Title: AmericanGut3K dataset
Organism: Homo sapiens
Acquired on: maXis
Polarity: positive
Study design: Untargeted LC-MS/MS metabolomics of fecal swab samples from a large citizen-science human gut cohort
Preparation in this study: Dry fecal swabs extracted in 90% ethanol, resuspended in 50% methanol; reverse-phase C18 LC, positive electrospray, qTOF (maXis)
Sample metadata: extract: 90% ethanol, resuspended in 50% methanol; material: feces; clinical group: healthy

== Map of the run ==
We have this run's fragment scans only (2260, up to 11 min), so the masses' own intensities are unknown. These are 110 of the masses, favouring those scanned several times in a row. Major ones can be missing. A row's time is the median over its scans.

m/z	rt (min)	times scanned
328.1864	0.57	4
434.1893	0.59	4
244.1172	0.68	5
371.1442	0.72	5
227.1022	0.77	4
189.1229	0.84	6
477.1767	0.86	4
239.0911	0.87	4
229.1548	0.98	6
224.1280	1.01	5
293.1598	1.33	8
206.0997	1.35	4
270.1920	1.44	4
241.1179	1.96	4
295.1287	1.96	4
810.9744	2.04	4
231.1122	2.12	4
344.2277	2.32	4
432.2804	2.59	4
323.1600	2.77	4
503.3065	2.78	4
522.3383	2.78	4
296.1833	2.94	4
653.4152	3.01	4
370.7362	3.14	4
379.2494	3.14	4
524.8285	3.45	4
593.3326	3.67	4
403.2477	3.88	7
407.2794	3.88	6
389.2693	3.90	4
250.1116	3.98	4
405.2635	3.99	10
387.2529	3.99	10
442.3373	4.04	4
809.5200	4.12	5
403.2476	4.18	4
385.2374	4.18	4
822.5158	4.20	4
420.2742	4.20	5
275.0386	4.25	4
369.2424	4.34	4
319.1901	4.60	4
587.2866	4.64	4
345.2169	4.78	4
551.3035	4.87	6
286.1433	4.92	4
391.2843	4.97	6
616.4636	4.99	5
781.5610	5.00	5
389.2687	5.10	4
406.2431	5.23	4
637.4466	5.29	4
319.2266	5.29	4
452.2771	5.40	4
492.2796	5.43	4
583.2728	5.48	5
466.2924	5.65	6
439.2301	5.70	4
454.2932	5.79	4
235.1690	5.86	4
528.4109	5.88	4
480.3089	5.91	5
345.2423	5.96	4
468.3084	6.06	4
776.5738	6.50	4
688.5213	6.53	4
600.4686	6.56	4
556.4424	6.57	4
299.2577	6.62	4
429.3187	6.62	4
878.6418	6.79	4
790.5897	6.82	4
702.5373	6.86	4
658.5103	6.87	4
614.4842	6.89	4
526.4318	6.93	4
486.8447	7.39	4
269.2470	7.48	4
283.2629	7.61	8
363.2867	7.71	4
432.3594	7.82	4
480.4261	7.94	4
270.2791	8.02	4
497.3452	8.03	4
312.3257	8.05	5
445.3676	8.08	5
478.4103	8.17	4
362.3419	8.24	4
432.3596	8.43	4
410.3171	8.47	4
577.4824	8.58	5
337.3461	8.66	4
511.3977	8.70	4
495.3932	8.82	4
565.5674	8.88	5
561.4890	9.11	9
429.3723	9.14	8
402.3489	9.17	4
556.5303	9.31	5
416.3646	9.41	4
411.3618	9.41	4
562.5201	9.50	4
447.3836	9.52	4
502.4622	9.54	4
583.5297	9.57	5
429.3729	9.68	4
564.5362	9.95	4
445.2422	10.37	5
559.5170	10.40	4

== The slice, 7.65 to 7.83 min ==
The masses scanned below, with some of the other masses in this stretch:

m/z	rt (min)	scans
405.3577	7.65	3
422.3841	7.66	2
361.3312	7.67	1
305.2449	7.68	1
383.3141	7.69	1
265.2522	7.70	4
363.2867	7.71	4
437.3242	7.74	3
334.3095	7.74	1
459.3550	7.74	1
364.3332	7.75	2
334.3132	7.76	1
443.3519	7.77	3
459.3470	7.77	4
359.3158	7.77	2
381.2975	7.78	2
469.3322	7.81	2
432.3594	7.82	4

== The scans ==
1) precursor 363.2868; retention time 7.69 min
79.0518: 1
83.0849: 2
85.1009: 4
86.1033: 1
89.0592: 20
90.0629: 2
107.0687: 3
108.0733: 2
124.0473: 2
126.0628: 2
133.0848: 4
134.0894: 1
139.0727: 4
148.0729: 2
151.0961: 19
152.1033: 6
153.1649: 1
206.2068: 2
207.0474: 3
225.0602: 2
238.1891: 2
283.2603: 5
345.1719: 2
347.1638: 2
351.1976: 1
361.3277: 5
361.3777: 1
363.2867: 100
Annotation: Ion formula C21H40NaO3+; adduct and structure open. Another ion of the same compound would help confirm this.

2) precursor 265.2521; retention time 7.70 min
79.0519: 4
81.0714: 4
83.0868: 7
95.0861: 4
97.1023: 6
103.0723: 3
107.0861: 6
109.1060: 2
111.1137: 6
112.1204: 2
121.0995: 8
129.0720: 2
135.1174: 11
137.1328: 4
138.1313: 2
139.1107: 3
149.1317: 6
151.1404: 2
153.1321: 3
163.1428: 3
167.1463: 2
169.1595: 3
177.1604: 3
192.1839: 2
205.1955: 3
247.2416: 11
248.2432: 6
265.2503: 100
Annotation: Losses from the precursor: H2O to 247.2416. Fragments with one fitting formula: 149.1317 C11H17+, 137.1328 C10H17+, 95.0861 C7H11+.

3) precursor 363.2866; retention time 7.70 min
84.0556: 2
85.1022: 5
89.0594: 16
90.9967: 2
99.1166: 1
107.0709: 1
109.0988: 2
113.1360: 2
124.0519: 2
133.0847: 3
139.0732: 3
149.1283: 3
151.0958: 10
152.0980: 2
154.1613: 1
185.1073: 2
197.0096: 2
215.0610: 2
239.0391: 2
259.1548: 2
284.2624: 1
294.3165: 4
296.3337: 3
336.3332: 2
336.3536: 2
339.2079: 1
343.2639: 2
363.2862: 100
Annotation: Ion formula C21H40NaO3+; adduct and structure open. Another ion of the same compound would help confirm this.

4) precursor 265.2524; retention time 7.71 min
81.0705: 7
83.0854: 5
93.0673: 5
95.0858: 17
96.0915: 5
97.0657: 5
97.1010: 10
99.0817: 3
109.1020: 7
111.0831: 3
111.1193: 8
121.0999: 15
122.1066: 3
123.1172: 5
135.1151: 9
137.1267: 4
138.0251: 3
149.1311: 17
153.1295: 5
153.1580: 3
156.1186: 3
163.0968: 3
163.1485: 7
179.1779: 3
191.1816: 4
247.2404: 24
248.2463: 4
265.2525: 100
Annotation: Ion formula C18H33O+; adduct and structure open. This scan alone may not settle the call.

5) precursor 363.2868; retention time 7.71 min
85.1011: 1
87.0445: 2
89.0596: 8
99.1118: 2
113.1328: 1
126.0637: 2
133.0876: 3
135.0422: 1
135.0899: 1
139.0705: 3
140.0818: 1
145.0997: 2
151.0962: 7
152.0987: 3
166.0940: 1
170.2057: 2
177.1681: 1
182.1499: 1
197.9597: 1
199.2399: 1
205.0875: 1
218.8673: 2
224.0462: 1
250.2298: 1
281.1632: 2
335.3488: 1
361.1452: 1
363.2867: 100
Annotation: Ion formula C21H40NaO3+; adduct and structure open. Another ion of the same compound would help confirm this.

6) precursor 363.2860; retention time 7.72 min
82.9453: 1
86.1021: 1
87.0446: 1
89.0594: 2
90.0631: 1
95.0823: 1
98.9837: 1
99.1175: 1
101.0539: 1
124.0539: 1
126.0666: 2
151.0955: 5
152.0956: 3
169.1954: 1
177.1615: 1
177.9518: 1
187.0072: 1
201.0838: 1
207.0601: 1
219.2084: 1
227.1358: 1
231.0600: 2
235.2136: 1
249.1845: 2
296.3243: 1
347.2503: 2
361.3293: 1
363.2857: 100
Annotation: Best ion formula, uncertain: C21H40NaO3+. Another ion of the same compound would help confirm this.

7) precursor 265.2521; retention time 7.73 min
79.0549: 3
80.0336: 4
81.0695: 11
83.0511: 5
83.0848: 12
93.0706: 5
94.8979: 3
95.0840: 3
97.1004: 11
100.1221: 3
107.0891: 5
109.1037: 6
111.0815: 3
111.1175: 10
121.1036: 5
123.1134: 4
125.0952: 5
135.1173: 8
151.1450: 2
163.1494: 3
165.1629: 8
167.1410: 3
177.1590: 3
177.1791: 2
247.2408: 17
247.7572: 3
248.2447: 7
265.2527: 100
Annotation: Ion formula C18H33O+; adduct and structure open. This scan alone may not settle the call. Estimated probability 0.98.
Annotated peaks:
- m/z 265.2527 C18H33O+ precursor
- m/z 247.2408 C18H31+
- m/z 165.1629 C12H21+
- m/z 135.1173 C10H15+
- m/z 125.0952 C8H13O+
- m/z 111.1175 C8H15+
- m/z 97.1004 C7H13+
- m/z 93.0706 C7H9+
- m/z 83.0848 C6H11+
- m/z 81.0695 C6H9+
- m/z 79.0549 C6H7+

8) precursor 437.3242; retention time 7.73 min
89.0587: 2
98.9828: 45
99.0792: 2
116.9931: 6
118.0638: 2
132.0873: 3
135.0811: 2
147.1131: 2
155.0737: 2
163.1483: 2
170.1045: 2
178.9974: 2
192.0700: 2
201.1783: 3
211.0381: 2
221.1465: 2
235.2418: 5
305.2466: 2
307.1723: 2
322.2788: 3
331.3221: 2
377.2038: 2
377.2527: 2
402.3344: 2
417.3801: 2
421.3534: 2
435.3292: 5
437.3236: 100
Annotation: Best ion formula, uncertain: C24H46NaO5+. Another ion of the same compound would help confirm this.

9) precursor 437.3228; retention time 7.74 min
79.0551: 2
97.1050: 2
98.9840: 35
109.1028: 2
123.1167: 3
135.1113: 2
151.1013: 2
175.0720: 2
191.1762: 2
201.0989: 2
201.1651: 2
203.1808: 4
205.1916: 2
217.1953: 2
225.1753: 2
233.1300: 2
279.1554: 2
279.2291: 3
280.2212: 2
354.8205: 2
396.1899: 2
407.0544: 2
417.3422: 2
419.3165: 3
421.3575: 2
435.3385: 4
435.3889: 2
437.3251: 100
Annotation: Best ion formula, uncertain: C24H46NaO5+. Another ion of the same compound would help confirm this. Estimated probability 0.65.
Annotated peaks:
- m/z 437.3251 C24H46NaO5+ precursor
- m/z 279.2291 C16H32NaO2+
- m/z 279.1554 C14H24NaO4+
- m/z 217.1953 C16H25+
- m/z 123.1167 C9H15+

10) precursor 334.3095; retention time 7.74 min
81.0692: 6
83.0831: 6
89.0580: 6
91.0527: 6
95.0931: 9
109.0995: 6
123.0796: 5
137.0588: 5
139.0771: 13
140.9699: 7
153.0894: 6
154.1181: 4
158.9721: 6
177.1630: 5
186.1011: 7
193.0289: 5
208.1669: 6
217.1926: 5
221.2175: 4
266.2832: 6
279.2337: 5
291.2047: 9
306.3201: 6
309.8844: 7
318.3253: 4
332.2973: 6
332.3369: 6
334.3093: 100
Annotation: Best ion formula, uncertain: C22H40NO+.

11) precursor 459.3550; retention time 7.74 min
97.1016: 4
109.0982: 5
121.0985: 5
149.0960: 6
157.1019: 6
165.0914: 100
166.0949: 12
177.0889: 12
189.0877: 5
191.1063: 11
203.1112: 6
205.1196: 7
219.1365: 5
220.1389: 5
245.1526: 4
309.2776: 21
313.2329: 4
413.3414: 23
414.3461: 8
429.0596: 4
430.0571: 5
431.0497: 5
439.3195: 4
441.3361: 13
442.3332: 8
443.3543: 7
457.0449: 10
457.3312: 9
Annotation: Fragments with one fitting formula: 165.0914 C10H13O2+, 149.0960 C10H13O+.

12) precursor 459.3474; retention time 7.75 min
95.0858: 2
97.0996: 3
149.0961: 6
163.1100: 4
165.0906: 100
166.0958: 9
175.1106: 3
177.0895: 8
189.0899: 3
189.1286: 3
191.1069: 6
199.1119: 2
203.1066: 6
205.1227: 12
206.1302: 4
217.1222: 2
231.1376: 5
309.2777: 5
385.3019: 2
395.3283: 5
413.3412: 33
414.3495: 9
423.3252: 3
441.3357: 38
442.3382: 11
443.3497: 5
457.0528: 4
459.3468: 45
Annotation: Ion formula C29H47O4+; adduct and structure open. Estimated probability 1.00. Likely class: Prenol lipids.
Annotated peaks:
- m/z 459.3468 C29H47O4+ precursor
- m/z 441.3357 C29H45O3+
- m/z 413.3412 C28H45O2+
- m/z 395.3283 C28H43O+
- m/z 309.2777 C20H37O2+
- m/z 231.1376 C15H19O2+
- m/z 205.1227 C13H17O2+
- m/z 203.1066 C13H15O2+
- m/z 191.1069 C12H15O2+
- m/z 165.0906 C10H13O2+
- m/z 149.0961 C10H13O+

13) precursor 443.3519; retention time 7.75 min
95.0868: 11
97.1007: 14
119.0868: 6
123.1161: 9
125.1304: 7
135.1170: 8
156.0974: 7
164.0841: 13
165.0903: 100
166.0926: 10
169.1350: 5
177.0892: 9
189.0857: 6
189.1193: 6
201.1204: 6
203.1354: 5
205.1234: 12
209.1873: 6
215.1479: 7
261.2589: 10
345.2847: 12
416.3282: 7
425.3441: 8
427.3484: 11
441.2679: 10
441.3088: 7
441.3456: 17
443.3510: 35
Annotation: Likely formula C29H46O3 ([M+H]+, ion C29H47O3+). Estimated probability 0.71. Likely class: Prenol lipids.
Annotated peaks:
- m/z 443.3510 C29H47O3+ precursor
- m/z 165.0903 C10H13O2+
- m/z 135.1170 C10H15+
- m/z 123.1161 C9H15+
- m/z 97.1007 C7H13+
Candidates, with the chance of each:
- 0.11 13'-carboxy-alpha-tocopherol, Cc1c(C)c2c(c(C)c1O)CCC(C)(CCCC(C)CCCC(C)CCCC(C)C(=O)O)O2 as [M+H-H2O]+
- 0.07 CC(C)=CCCC(C)=CCCC(C)=CCCC(C)(O)CCc1c(C)c(O)c(C)c(C)c1O as [M+H]+
- 0.82 something else

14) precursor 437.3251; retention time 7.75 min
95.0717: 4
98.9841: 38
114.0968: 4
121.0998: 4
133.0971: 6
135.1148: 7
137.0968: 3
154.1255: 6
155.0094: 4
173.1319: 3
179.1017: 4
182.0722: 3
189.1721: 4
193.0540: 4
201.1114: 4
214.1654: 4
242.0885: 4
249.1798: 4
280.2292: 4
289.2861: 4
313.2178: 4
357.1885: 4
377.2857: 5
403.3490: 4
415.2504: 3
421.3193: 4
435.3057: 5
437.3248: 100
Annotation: Best ion formula, uncertain: C24H46NaO5+. Another ion of the same compound would help confirm this.

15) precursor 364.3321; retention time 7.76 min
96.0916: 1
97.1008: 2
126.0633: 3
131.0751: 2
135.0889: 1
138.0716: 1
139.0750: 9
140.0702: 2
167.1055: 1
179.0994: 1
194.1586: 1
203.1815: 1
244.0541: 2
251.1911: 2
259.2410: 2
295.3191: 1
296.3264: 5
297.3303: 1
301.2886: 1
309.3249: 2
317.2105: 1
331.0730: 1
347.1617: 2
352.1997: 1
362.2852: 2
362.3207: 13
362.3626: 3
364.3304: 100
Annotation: Fragments with one fitting formula: 140.0702 C7H10NO2+, 97.1008 C7H13+.

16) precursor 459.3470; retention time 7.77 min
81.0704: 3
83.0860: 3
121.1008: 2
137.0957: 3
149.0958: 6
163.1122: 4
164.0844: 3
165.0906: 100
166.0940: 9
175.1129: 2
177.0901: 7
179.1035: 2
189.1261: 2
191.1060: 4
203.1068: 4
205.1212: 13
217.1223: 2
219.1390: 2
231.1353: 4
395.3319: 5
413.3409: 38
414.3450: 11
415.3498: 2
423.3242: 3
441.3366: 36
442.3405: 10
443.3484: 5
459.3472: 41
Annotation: Ion formula C29H47O4+; adduct and structure open. Estimated probability 0.99. Likely class: Prenol lipids.
Annotated peaks:
- m/z 459.3472 C29H47O4+ precursor
- m/z 441.3366 C29H45O3+
- m/z 413.3409 C28H45O2+
- m/z 395.3319 C28H43O+
- m/z 205.1212 C13H17O2+
- m/z 203.1068 C13H15O2+
- m/z 191.1060 C12H15O2+
- m/z 177.0901 C11H13O2+
- m/z 165.0906 C10H13O2+
- m/z 163.1122 C11H15O+
- m/z 149.0958 C10H13O+

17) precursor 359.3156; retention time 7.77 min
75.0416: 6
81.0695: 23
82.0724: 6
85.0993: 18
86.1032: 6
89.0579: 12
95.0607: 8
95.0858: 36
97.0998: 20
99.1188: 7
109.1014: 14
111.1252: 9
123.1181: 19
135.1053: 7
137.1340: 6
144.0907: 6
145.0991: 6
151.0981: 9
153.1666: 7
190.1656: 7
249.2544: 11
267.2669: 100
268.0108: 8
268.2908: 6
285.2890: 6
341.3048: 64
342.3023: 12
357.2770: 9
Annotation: Ion formula C21H43O4+; adduct and structure open. Estimated probability 1.00. Likely class: Glycerolipids.
Annotated peaks:
- m/z 341.3048 C21H41O3+
- m/z 267.2669 C18H35O+
- m/z 109.1014 C8H13+
- m/z 95.0858 C7H11+
- m/z 81.0695 C6H9+

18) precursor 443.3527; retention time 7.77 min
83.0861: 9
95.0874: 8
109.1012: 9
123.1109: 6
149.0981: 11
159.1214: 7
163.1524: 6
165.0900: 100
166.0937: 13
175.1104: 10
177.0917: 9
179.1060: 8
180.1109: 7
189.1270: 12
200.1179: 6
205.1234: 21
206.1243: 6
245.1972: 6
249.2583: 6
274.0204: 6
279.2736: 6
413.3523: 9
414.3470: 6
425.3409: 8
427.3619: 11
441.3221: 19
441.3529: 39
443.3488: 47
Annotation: Ion formula C29H47O3+; adduct and structure open.

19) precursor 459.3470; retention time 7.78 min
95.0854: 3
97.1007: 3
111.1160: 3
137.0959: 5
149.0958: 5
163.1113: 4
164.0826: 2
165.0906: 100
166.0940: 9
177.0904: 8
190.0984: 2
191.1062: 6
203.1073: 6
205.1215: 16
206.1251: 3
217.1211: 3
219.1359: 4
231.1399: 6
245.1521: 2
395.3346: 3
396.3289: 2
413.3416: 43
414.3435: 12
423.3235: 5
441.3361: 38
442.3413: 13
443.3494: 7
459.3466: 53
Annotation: Ion formula C29H47O4+; adduct and structure open. Estimated probability 0.99. Likely class: Prenol lipids.
Annotated peaks:
- m/z 459.3466 C29H47O4+ precursor
- m/z 441.3361 C29H45O3+
- m/z 423.3235 C29H43O2+
- m/z 413.3416 C28H45O2+
- m/z 205.1215 C13H17O2+
- m/z 191.1062 C12H15O2+
- m/z 177.0904 C11H13O2+
- m/z 165.0906 C10H13O2+
- m/z 163.1113 C11H15O+
- m/z 149.0958 C10H13O+
- m/z 137.0959 C9H13O+

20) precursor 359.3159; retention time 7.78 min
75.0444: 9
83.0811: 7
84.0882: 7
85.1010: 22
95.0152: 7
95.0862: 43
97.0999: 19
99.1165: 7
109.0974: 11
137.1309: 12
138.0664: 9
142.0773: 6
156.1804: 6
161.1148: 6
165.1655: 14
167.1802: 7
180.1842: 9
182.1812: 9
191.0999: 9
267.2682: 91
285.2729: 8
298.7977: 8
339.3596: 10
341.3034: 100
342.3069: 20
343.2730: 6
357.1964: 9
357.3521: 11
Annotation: Likely formula C21H42O4 ([M+H]+, ion C21H43O4+). This scan alone may not settle the call. Estimated probability 0.88.
Annotated peaks:
- m/z 341.3034 C21H41O3+
- m/z 267.2682 C18H35O+
- m/z 99.1165 C7H15+
- m/z 95.0862 C7H11+
- m/z 85.1010 C6H13+
- m/z 75.0444 C3H7O2+

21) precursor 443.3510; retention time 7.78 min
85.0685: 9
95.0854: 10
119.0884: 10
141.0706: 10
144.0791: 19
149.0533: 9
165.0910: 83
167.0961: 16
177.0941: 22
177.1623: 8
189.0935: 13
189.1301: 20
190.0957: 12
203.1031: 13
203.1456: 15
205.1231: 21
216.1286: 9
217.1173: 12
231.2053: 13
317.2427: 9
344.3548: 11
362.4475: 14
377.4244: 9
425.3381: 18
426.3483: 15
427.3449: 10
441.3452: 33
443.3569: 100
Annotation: Fragments with one fitting formula: 95.0854 C7H11+.

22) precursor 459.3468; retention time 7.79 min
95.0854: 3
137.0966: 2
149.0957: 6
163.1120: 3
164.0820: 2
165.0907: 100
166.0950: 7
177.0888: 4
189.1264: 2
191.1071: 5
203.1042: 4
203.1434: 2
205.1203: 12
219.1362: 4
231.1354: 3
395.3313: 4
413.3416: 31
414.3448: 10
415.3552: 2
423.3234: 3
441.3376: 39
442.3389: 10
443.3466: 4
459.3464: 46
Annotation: Likely formula C29H46O4 ([M+H]+, ion C29H47O4+). Estimated probability 0.71. Likely class: Prenol lipids.
Annotated peaks:
- m/z 459.3464 C29H47O4+ precursor
- m/z 441.3376 C29H45O3+
- m/z 413.3416 C28H45O2+
- m/z 395.3313 C28H43O+
- m/z 191.1071 C12H15O2+
- m/z 165.0907 C10H13O2+
- m/z 149.0957 C10H13O+
Candidates for C29H46O4 [M+H]+, with the chance of each:
- 0.14 CC(=CCCC(C)CCCC(C)CCCC1(C)CCc2c(C)c(O)c(C)c(C)c2O1)C(=O)O (in silico)
- 0.10 Cc1c(C)c2c(c(C=O)c1O)CCC(C)(C(=O)CCC(C)CCCC(C)CCCC(C)C)O2
- 0.76 something else

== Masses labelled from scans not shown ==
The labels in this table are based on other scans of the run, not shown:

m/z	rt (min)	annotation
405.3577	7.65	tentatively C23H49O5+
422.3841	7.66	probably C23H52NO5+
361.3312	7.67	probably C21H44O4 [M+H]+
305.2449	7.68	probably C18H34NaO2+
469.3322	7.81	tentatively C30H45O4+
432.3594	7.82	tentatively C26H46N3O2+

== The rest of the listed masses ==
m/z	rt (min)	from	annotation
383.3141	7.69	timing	probably [M+Na]+ of the molecule that gives 361.3312 (C21H44O4)
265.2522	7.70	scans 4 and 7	probably C18H33O+
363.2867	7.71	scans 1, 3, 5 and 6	probably C21H40NaO3+
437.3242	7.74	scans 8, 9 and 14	tentatively C24H46NaO5+
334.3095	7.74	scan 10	tentatively C22H40NO+
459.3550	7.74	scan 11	unlabelled
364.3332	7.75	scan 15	unlabelled
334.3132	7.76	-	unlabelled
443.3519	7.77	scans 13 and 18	probably C29H46O3 [M+H]+
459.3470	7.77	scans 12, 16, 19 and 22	probably C29H46O4 [M+H]+
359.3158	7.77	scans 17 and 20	probably C21H42O4 [M+H]+
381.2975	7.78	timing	probably [M+Na]+ of the molecule that gives 359.3158 (C21H42O4)

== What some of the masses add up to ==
- At 7.67 min, 2 masses probably come from one molecule, C21H44O4: 361.3312 [M+H]+ and 383.3141 [M+Na]+.
- At 7.77 min, 2 masses probably come from one molecule, C21H42O4: 359.3158 [M+H]+ and 381.2975 [M+Na]+.